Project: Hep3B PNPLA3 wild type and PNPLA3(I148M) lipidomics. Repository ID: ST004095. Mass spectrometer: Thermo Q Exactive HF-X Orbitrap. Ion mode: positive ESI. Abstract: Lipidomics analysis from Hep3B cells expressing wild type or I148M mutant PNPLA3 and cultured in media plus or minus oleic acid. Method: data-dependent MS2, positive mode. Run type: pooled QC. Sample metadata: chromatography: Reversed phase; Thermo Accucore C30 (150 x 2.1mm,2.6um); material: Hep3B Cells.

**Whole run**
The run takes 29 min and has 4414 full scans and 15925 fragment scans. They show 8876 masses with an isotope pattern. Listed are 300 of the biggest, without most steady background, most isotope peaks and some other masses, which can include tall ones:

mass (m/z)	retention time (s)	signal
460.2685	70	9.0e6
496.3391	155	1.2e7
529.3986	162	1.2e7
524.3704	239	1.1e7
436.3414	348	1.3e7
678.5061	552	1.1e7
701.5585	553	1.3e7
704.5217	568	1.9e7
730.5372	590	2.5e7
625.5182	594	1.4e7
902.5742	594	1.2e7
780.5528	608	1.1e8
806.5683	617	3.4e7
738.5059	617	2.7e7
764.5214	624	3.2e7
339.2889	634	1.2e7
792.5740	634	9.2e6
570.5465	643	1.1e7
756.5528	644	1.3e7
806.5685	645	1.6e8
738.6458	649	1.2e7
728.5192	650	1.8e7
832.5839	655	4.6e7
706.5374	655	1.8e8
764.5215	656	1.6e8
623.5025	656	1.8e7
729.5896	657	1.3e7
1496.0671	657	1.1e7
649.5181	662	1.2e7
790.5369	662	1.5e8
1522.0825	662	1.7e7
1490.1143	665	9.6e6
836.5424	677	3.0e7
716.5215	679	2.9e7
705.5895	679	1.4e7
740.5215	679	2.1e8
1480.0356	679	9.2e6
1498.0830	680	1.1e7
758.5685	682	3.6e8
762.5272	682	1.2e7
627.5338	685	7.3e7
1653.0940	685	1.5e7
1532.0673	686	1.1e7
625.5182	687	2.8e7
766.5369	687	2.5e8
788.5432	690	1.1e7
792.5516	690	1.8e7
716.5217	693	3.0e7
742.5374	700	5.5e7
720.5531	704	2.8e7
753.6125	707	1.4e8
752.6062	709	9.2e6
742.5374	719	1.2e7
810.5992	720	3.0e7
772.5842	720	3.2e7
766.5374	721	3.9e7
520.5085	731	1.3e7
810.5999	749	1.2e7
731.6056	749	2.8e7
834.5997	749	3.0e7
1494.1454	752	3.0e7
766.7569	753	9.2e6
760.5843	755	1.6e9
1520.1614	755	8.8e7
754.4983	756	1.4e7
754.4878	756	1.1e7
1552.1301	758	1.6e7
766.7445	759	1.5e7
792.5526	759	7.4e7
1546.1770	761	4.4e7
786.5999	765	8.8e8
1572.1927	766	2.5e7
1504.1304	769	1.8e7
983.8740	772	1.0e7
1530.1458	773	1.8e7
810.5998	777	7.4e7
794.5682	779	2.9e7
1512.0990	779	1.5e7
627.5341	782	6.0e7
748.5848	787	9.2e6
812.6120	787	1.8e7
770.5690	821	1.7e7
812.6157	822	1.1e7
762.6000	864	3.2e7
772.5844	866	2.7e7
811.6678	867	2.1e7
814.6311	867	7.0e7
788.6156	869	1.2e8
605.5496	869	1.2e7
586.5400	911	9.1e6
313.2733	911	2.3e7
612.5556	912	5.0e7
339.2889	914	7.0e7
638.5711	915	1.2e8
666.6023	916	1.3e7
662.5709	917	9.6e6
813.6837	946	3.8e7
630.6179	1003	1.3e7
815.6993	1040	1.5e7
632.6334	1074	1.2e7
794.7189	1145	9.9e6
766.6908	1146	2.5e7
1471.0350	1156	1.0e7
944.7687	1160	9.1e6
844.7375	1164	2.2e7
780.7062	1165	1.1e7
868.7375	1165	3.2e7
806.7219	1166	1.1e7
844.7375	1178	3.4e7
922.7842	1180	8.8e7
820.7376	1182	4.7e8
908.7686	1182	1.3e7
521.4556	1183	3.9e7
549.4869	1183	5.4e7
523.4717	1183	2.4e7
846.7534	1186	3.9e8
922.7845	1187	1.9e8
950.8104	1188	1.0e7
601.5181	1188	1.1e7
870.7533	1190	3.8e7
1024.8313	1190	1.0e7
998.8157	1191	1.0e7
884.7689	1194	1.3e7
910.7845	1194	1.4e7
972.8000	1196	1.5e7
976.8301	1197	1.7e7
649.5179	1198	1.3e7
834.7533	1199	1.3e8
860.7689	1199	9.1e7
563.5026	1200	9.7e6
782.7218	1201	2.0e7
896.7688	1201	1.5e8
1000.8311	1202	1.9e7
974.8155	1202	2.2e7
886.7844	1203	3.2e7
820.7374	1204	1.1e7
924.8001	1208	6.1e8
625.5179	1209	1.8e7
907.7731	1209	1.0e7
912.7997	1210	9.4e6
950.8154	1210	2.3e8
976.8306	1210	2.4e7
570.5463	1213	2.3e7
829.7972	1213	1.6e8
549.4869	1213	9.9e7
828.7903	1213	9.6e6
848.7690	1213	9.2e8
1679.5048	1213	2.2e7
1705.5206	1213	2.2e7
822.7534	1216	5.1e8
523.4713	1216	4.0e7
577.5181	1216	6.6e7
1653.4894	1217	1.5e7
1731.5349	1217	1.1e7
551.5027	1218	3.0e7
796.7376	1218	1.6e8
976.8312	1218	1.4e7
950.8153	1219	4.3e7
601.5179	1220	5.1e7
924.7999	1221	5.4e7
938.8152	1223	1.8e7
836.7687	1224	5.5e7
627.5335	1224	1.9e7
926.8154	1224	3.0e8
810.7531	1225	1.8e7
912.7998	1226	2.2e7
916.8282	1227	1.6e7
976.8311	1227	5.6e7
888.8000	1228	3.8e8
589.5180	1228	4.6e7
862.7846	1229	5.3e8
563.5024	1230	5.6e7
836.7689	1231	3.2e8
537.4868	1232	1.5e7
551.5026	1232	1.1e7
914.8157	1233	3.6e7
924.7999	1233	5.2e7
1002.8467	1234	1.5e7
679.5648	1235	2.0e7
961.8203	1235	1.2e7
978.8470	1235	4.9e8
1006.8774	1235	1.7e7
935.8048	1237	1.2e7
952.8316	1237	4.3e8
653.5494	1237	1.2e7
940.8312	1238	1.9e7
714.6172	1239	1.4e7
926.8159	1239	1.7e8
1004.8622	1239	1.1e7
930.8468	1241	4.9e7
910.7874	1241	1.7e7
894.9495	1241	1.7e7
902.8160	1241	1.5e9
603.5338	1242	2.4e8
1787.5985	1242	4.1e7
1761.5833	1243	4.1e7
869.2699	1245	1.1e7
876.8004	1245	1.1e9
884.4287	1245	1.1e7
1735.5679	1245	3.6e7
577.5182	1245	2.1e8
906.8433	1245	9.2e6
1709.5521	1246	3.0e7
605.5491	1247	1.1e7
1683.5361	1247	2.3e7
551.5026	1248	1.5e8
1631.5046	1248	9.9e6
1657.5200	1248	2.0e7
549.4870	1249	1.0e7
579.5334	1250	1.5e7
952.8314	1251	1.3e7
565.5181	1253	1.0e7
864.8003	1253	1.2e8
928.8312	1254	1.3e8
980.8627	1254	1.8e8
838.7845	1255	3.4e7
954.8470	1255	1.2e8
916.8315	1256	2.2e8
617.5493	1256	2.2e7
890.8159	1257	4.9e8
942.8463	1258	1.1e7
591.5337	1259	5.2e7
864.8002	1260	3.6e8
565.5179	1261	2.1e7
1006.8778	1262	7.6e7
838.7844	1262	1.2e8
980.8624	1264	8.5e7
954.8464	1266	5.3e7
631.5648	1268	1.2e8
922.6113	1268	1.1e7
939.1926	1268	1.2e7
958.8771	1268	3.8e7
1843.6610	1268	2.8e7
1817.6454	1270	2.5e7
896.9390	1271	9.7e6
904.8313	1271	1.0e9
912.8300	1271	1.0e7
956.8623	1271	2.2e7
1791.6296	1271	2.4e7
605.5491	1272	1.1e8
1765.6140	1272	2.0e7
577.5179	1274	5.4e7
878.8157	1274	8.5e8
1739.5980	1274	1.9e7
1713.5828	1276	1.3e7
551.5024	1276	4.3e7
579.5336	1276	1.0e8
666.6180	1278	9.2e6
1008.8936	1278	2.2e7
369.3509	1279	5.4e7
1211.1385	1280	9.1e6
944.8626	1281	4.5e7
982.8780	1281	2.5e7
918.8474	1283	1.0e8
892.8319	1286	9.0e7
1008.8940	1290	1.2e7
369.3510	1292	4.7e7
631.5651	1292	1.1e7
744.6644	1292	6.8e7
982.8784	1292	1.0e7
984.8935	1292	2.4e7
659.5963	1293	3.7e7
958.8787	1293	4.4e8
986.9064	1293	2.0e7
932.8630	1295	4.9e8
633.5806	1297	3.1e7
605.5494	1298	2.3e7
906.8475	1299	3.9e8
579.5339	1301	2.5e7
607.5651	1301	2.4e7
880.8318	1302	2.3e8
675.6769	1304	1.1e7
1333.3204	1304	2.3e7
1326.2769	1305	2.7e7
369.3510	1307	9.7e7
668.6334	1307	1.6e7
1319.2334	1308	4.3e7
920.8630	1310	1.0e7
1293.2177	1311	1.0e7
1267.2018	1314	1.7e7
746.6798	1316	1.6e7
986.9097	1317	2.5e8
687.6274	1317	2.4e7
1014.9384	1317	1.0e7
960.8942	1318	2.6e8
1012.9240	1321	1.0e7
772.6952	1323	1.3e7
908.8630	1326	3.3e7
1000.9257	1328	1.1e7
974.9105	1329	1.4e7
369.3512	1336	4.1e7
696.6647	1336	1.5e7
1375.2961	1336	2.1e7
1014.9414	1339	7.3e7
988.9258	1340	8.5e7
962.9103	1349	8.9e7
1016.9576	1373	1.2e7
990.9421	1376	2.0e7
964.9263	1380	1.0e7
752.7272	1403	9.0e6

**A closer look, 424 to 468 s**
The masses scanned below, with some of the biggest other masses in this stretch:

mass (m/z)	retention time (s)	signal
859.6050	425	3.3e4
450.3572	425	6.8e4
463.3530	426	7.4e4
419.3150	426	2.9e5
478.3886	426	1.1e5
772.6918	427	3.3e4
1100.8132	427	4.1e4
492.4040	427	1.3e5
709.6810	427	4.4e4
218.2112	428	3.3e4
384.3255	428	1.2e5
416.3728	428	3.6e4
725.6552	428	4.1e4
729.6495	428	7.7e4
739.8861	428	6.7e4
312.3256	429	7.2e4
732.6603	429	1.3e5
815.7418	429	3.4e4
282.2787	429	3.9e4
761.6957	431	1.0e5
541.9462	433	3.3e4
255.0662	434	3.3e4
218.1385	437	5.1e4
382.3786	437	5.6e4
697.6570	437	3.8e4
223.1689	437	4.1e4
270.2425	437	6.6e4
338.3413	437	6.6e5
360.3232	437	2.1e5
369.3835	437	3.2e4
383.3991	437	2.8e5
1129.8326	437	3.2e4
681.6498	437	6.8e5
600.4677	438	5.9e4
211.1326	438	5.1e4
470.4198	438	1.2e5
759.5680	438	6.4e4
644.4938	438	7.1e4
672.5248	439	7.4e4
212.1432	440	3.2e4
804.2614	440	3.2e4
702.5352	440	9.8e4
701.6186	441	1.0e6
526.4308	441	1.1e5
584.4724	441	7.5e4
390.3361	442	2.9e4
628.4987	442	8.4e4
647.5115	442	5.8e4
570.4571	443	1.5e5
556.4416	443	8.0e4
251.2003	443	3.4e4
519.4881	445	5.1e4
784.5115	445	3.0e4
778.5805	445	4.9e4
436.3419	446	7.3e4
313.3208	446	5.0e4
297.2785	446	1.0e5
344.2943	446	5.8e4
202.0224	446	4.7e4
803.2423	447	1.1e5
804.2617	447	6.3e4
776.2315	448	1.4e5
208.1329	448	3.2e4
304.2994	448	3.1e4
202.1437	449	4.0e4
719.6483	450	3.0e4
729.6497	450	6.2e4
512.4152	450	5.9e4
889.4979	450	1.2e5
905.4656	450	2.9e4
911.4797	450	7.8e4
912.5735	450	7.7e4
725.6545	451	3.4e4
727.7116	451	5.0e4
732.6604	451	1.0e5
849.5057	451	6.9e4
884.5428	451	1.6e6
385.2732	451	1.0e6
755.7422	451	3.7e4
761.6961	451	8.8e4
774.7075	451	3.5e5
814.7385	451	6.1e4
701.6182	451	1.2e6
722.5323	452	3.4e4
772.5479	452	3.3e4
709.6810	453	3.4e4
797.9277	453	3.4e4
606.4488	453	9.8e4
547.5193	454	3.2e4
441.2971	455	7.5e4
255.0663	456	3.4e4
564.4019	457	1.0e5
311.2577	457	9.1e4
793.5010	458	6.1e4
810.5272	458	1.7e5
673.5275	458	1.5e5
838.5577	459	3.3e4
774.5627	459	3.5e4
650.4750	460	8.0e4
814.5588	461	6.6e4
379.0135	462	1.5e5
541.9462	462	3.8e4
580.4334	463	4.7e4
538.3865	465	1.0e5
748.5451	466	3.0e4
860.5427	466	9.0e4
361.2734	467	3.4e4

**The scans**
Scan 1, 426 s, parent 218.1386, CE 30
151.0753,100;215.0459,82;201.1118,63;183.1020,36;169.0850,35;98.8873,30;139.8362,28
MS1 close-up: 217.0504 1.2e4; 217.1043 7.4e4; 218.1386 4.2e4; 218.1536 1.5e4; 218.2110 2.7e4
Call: Composition C10H20NO4+; not identified further.
Assigned peaks: 201.1118 = C10H17O4+ (loss of NH3); 183.1020 = C10H15O3+ (loss of H2O + NH3); 151.0753 = C9H11O2+

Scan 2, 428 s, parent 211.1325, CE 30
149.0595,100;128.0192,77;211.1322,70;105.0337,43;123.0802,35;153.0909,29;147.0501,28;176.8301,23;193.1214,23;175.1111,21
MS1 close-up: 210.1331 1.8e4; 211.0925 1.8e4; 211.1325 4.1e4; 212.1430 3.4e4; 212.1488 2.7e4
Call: Tentative composition C12H19O3+.

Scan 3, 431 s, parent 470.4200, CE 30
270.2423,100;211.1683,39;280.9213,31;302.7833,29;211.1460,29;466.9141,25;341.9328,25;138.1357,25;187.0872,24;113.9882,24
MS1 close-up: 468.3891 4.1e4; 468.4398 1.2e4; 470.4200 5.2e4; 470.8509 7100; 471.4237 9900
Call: Tentative composition C28H56NO4+. Some main peaks are unassigned, so the spectrum may be mixed.

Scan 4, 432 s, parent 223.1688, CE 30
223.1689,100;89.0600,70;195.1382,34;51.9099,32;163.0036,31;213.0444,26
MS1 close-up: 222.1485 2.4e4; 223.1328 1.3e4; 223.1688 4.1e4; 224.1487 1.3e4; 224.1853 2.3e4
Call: Tentative composition C14H23O2+.
Assigned peaks: 223.1689 = C14H23O2+ (precursor); 195.1382 = C12H19O2+ (loss of C2H4)

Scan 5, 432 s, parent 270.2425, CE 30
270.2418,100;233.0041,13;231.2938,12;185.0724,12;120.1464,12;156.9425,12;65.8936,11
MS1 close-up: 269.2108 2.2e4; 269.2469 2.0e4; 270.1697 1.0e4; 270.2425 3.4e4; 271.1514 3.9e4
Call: Tentative composition C16H32NO2+.

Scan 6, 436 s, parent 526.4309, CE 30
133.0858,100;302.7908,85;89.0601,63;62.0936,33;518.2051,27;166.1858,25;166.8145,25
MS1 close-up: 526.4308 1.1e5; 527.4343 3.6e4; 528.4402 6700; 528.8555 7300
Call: No annotation.

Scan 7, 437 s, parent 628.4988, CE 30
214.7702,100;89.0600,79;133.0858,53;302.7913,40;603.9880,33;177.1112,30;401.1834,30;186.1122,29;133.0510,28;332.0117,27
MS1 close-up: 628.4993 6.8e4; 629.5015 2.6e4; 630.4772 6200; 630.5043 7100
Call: Tentative composition C32H70NO10+. This spectrum alone may not be enough to confirm it. Some main peaks are unassigned, so the spectrum may be mixed.

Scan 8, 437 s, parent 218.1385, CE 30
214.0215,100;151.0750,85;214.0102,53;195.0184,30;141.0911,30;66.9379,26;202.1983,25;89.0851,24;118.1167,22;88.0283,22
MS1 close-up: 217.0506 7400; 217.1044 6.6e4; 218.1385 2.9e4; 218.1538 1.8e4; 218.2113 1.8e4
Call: Composition C10H20NO4+; not identified further. This scan alone may not settle the call. The spectrum may be mixed.

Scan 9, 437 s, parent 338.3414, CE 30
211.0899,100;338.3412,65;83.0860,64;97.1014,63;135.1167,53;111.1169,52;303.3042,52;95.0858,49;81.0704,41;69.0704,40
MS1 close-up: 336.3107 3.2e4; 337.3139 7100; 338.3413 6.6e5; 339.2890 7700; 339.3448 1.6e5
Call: A weak lead: FA 22:1 amide, C22H43NO, [M+H]+.
Assigned peaks: 338.3412 = C22H44NO+ (precursor); 135.1167 = C10H15+; 111.1169 = C8H15+; 97.1014 = C7H13+; 95.0858 = C7H11+; 83.0860 = C6H11+; 81.0704 = C6H9+; 69.0704 = C5H9+

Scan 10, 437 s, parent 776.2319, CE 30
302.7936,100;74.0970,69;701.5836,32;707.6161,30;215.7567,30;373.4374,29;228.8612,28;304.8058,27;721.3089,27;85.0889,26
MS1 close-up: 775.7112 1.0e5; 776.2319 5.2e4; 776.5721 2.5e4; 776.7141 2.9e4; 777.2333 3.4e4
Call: No confident match or formula. The spectrum may be mixed.

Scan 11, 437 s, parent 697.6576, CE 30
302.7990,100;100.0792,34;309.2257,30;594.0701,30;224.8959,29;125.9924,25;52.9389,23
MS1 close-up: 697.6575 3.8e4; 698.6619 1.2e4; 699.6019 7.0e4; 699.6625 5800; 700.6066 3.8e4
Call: Composition C44H86N2NaO2+; not identified further. Another ion of the same compound would help confirm this. Some main peaks are unassigned, so the spectrum may be mixed.

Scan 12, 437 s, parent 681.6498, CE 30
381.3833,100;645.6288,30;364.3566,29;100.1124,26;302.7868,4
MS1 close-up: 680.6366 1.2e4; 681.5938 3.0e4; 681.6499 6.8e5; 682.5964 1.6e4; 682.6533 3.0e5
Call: Composition C42H85N2O4+; not identified further.

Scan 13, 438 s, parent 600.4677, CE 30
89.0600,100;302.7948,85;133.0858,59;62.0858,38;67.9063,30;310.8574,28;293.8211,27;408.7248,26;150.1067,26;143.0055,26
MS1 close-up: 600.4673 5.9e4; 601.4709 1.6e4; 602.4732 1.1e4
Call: Composition C30H66NO10+; not identified further. Some main peaks are unassigned, so the spectrum may be mixed.

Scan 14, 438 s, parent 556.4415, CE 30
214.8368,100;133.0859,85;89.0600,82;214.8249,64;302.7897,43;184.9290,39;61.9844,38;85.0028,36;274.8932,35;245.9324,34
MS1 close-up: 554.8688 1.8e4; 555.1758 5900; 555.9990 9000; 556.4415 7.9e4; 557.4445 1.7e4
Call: C28H62NO9+; most likely C28H58O9 as [M+NH4]+. No structure assigned. Some main peaks are unassigned, so the spectrum may be mixed.

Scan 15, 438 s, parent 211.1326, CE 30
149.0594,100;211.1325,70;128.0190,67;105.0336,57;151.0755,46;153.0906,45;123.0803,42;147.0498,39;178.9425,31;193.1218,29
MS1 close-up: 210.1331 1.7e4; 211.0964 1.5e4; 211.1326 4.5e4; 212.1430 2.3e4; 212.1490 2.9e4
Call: Tentative composition C12H19O3+.
Assigned peaks: 211.1325 = C12H19O3+ (precursor); 193.1218 = C12H17O2+ (loss of H2O); 153.0906 = C9H13O2+ (loss of C3H6O); 151.0755 = C9H11O2+ (loss of C3H8O); 149.0594 = C9H9O2+; 123.0803 = C8H11O+ (loss of C4H8O2); 105.0336 = C7H5O+

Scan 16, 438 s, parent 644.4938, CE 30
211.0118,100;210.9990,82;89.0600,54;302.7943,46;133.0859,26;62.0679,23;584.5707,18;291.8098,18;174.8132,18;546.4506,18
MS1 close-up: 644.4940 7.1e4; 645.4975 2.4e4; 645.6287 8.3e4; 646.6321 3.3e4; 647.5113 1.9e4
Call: Unknown.

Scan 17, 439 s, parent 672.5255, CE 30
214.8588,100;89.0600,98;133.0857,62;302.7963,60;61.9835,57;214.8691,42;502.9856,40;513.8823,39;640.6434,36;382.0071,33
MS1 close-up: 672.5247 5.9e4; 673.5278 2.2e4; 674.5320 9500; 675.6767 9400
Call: Reads as inorganic or metal-containing ion.

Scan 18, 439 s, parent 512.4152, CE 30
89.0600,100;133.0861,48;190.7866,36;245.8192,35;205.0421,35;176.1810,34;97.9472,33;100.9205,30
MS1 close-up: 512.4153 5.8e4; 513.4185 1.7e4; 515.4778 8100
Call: Tentative composition C26H58NO8+. Some main peaks are unassigned, so the spectrum may be mixed.

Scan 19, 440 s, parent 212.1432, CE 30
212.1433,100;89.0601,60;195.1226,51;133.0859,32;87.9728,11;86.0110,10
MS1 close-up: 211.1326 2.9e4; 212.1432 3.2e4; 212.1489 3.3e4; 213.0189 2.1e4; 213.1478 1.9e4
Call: Unassigned. The spectrum may be mixed.

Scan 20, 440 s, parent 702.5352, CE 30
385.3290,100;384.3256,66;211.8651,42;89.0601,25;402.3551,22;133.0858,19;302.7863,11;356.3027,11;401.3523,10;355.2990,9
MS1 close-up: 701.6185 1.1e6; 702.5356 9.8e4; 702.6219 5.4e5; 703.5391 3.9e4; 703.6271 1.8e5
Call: No annotation. The spectrum may be mixed.

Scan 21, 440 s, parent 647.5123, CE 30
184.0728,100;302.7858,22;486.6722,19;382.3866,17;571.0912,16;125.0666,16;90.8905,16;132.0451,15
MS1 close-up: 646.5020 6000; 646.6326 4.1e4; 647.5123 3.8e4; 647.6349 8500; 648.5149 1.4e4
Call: [M+H]+ of SM 30:1;O2, C35H71N2O6P (rule-based lipid annotation). Sum composition; the individual chains are not resolved.
Assigned peaks: 184.0728 = C5H15NO4P+; 132.0451 = C8H6NO+

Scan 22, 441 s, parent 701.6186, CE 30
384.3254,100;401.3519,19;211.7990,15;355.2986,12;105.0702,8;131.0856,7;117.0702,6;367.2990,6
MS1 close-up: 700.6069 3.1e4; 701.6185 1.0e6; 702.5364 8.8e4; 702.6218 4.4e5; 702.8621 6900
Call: Tentative composition C44H81N2O4+.

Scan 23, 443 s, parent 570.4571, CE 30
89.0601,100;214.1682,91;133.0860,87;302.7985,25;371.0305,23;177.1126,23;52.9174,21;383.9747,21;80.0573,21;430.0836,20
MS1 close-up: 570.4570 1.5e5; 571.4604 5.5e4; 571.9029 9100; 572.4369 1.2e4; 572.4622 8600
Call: Tentative composition C29H64NO9+. This spectrum alone may not be enough to confirm it. Some main peaks are unassigned, so the spectrum may be mixed.

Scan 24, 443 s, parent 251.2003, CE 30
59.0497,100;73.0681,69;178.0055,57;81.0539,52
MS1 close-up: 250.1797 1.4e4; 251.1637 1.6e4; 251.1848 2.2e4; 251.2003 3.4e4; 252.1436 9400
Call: Tentative composition C16H27O2+. Some main peaks are unassigned, so the spectrum may be mixed. The spectrum may be mixed.

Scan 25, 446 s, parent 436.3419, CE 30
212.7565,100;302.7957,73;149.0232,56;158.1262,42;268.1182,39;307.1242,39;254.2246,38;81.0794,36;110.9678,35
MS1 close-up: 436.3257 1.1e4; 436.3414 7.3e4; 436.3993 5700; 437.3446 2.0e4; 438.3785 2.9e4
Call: Tentative composition C26H46NO4+. Another ion of the same compound would help confirm this. Some main peaks are unassigned, so the spectrum may be mixed.

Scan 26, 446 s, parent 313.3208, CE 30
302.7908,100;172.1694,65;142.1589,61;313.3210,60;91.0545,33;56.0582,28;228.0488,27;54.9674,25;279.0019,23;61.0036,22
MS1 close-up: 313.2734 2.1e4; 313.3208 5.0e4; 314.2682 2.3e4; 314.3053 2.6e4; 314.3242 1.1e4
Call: Tentative composition C19H41N2O+. This spectrum alone may not be enough to confirm it. Some main peaks are unassigned, so the spectrum may be mixed.

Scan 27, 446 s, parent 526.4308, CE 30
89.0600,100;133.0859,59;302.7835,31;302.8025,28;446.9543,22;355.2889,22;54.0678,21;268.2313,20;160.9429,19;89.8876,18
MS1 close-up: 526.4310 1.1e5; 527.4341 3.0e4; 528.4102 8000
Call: Tentative composition C27H60NO8+. Some main peaks are unassigned, so the spectrum may be mixed.

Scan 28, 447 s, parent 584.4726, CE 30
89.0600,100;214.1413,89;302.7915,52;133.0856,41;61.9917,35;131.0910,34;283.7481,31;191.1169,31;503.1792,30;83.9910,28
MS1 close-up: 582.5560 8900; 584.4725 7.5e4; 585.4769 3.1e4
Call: Tentative composition C30H66NO9+. Some main peaks are unassigned, so the spectrum may be mixed.

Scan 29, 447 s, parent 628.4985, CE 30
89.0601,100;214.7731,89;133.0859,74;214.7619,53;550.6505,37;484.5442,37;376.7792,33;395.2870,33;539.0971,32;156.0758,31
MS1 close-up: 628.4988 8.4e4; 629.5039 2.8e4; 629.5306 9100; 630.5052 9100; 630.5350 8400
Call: Tentative composition C32H70NO10+. Some main peaks are unassigned, so the spectrum may be mixed.

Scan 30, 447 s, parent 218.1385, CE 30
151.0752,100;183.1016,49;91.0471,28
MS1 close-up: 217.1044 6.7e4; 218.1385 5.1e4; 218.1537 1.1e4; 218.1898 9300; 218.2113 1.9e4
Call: Composition C10H20NO4+; not identified further.
Assigned peaks: 183.1016 = C10H15O3+ (loss of H2O + NH3); 151.0752 = C9H11O2+

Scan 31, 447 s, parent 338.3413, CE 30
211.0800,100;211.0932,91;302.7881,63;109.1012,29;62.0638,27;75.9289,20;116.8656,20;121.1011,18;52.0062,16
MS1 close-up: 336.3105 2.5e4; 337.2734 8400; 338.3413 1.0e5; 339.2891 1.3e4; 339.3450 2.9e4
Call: Composition C22H44NO+; not identified further. This scan alone may not settle the call. Some main peaks are unassigned, so the spectrum may be mixed.

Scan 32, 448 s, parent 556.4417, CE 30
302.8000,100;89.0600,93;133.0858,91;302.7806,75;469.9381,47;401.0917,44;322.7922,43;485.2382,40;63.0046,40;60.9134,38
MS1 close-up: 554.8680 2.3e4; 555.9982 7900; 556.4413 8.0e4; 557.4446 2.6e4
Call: Tentative composition C28H62NO9+. Some main peaks are unassigned, so the spectrum may be mixed.

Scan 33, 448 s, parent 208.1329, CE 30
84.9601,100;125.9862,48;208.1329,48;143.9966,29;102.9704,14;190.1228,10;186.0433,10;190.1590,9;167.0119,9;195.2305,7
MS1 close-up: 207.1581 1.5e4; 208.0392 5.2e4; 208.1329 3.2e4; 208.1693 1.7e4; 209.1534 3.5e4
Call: Tentative composition C12H18NO2+. This spectrum alone may not be enough to confirm it. Some main peaks are unassigned, so the spectrum may be mixed. The spectrum may be mixed.

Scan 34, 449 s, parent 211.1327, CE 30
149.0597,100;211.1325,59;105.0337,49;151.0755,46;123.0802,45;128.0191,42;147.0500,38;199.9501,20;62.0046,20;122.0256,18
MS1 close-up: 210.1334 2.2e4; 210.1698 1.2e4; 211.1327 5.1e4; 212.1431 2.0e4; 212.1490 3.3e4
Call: C12H19O3+; most likely C12H18O3 as [M+H]+. No structure assigned.
Assigned peaks: 211.1325 = C12H19O3+ (precursor); 151.0755 = C9H11O2+ (loss of C3H8O); 149.0597 = C9H9O2+; 123.0802 = C8H11O+ (loss of C4H8O2); 105.0337 = C7H5O+

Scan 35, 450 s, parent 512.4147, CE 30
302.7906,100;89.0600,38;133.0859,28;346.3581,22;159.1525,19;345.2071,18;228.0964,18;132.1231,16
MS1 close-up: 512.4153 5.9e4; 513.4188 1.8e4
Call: Tentative composition C26H58NO8+. Some main peaks are unassigned, so the spectrum may be mixed.

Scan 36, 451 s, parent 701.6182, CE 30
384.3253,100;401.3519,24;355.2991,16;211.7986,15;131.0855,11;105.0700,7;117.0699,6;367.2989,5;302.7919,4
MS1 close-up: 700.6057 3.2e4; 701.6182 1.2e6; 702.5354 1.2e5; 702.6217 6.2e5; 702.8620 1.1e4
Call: Tentative composition C44H81N2O4+.
Chance of each structure for C44H80N2O4 [M+H]+: CCCCCCC(O)CCCCCCCCCCC(=O)NCc1cccc(CNC(=O)CCCCCCCCCCC(O)CCCCCC)c1: 0.32; none of these: 0.68
Assigned peaks: 131.0855 = C10H11+; 117.0699 = C9H9+; 105.0700 = C8H9+

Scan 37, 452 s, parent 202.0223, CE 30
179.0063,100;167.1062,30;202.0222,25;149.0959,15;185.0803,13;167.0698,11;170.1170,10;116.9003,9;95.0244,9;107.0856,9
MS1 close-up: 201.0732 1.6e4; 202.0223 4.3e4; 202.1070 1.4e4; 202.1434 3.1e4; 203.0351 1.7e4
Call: Unknown. The spectrum may be mixed.

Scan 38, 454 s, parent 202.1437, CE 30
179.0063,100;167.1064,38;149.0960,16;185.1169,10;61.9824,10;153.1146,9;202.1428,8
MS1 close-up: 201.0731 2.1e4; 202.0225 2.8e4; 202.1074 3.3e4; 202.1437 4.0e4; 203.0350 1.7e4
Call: Tentative composition C10H20NO3+. This spectrum alone may not be enough to confirm it. The spectrum may be mixed.

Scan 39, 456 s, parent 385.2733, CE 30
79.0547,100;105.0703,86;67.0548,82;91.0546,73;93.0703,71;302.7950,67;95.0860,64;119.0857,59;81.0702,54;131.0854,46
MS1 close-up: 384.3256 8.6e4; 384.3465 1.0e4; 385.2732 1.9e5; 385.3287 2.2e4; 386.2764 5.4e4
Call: Composition C25H37O3+; not identified further.
Assigned peaks: 131.0854 = C10H11+; 119.0857 = C9H11+; 105.0703 = C8H9+; 95.0860 = C7H11+; 93.0703 = C7H9+; 91.0546 = C7H7+; 81.0702 = C6H9+; 79.0547 = C6H7+; 67.0548 = C5H7+

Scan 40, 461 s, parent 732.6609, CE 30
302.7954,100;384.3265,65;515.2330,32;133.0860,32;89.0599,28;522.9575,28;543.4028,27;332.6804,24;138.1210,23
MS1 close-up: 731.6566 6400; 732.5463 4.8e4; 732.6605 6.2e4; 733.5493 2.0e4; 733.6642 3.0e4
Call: Unknown.

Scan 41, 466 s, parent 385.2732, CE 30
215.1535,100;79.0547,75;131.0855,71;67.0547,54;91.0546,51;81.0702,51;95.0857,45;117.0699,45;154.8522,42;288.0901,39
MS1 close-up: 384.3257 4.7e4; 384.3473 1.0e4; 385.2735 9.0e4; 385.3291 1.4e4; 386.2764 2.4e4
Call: Tentative composition C25H37O3+.
Chance of each structure for C25H36O3 [M+H]+: Debilisone D, C=CCCC=CC#CC#CCCCCCCCCCCC1CC(CO)OC1=O: 0.17; none of these: 0.83
Assigned peaks: 131.0855 = C10H11+; 117.0699 = C9H9+; 95.0857 = C7H11+; 91.0546 = C7H7+; 81.0702 = C6H9+; 79.0547 = C6H7+; 67.0547 = C5H7+

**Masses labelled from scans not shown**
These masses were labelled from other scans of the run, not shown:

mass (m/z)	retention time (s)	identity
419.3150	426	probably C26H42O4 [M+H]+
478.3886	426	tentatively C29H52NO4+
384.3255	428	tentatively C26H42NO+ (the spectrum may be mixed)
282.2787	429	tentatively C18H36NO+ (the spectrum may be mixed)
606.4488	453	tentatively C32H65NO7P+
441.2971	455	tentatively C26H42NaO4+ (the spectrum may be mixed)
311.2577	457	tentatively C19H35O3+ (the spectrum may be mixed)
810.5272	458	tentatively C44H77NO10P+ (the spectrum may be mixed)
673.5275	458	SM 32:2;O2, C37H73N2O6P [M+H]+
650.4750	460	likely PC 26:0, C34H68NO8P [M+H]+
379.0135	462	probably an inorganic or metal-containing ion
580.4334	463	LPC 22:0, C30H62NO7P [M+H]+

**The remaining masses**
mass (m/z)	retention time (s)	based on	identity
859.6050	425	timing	probably [2M+Na]+ of the molecule that gives 419.3150 (C26H42O4)
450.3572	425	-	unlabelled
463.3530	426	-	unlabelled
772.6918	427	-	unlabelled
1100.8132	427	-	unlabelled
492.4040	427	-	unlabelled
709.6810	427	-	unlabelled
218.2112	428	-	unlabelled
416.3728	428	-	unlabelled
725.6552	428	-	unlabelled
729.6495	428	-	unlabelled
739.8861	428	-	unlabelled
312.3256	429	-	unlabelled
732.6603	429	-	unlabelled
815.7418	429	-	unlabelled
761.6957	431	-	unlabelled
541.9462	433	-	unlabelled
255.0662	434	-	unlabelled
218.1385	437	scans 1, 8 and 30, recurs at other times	C10H20NO4+ (perhaps background, or a peak's tail)
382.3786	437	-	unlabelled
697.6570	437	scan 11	probably C44H86N2NaO2+ (the spectrum may be mixed)
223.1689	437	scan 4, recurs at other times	tentatively C14H23O2+ (perhaps background, or a peak's tail)
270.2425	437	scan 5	tentatively C16H32NO2+
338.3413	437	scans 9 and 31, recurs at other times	tentatively FA 22:1 amide, C22H43NO [M+H]+, usually a lab contaminant (perhaps background, or a peak's tail)
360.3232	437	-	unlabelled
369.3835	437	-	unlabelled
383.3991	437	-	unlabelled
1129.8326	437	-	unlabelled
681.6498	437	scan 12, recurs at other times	probably C42H85N2O4+ (perhaps background, or a peak's tail)
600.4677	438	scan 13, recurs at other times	probably C30H66NO10+ (the spectrum may be mixed) (perhaps background, or a peak's tail)
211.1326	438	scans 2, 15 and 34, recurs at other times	probably C12H18O3 [M+H]+ (perhaps background, or a peak's tail)
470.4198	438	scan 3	tentatively C28H56NO4+ (the spectrum may be mixed)
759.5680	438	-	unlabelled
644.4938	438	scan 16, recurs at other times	unlabelled (perhaps background, or a peak's tail)
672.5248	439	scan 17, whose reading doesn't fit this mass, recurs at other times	unlabelled (perhaps background, or a peak's tail)
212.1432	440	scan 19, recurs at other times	unlabelled (perhaps background, or a peak's tail)
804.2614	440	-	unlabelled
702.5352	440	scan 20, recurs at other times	unlabelled (perhaps background, or a peak's tail)
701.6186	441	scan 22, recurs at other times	tentatively C44H81N2O4+ (perhaps background, or a peak's tail)
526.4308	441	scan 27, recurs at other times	tentatively C27H60NO8+ (the spectrum may be mixed) (perhaps background, or a peak's tail)
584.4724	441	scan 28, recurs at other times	tentatively C30H66NO9+ (the spectrum may be mixed) (perhaps background, or a peak's tail)
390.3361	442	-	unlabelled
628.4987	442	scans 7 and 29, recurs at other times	tentatively C32H70NO10+ (the spectrum may be mixed) (perhaps background, or a peak's tail)
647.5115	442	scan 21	SM 30:1;O2, C35H71N2O6P [M+H]+
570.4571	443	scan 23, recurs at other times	tentatively C29H64NO9+ (the spectrum may be mixed) (perhaps background, or a peak's tail)
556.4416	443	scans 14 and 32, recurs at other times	probably C28H58O9 [M+NH4]+ (the spectrum may be mixed) (perhaps background, or a peak's tail)
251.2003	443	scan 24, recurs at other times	tentatively C16H27O2+ (the spectrum may be mixed) (perhaps background, or a peak's tail)
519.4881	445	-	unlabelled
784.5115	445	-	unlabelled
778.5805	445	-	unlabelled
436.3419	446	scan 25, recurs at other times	tentatively C26H46NO4+ (the spectrum may be mixed) (perhaps background, or a peak's tail)
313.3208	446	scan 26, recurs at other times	tentatively C19H41N2O+ (the spectrum may be mixed) (perhaps background, or a peak's tail)
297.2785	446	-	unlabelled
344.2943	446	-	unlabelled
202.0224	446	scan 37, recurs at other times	unlabelled (perhaps background, or a peak's tail)
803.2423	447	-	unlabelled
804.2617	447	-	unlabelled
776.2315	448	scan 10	unlabelled
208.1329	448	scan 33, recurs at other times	tentatively C12H18NO2+ (the spectrum may be mixed) (perhaps background, or a peak's tail)
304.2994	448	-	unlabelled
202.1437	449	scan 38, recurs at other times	tentatively C10H20NO3+ (the spectrum may be mixed) (perhaps background, or a peak's tail)
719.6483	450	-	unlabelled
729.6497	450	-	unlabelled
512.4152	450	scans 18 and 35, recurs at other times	tentatively C26H58NO8+ (the spectrum may be mixed) (perhaps background, or a peak's tail)
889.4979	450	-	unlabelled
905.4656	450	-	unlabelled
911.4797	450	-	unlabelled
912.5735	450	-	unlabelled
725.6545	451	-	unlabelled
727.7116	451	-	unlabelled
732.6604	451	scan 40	unlabelled
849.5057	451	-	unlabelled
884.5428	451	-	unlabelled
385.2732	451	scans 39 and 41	C25H37O3+
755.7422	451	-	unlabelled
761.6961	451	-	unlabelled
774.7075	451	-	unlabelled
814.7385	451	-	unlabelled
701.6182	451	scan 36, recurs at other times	tentatively C44H81N2O4+ (perhaps background, or a peak's tail)
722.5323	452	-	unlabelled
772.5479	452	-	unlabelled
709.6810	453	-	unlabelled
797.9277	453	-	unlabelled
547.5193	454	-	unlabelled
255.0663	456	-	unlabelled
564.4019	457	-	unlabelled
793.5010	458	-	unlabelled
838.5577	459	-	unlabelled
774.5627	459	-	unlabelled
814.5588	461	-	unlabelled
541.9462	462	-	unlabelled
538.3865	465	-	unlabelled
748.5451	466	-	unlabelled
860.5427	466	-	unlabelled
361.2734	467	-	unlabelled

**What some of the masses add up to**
- At 426 s, 2 masses probably come from one molecule, C26H42O4: 419.3150 [M+H]+ and 859.6050 [2M+Na]+.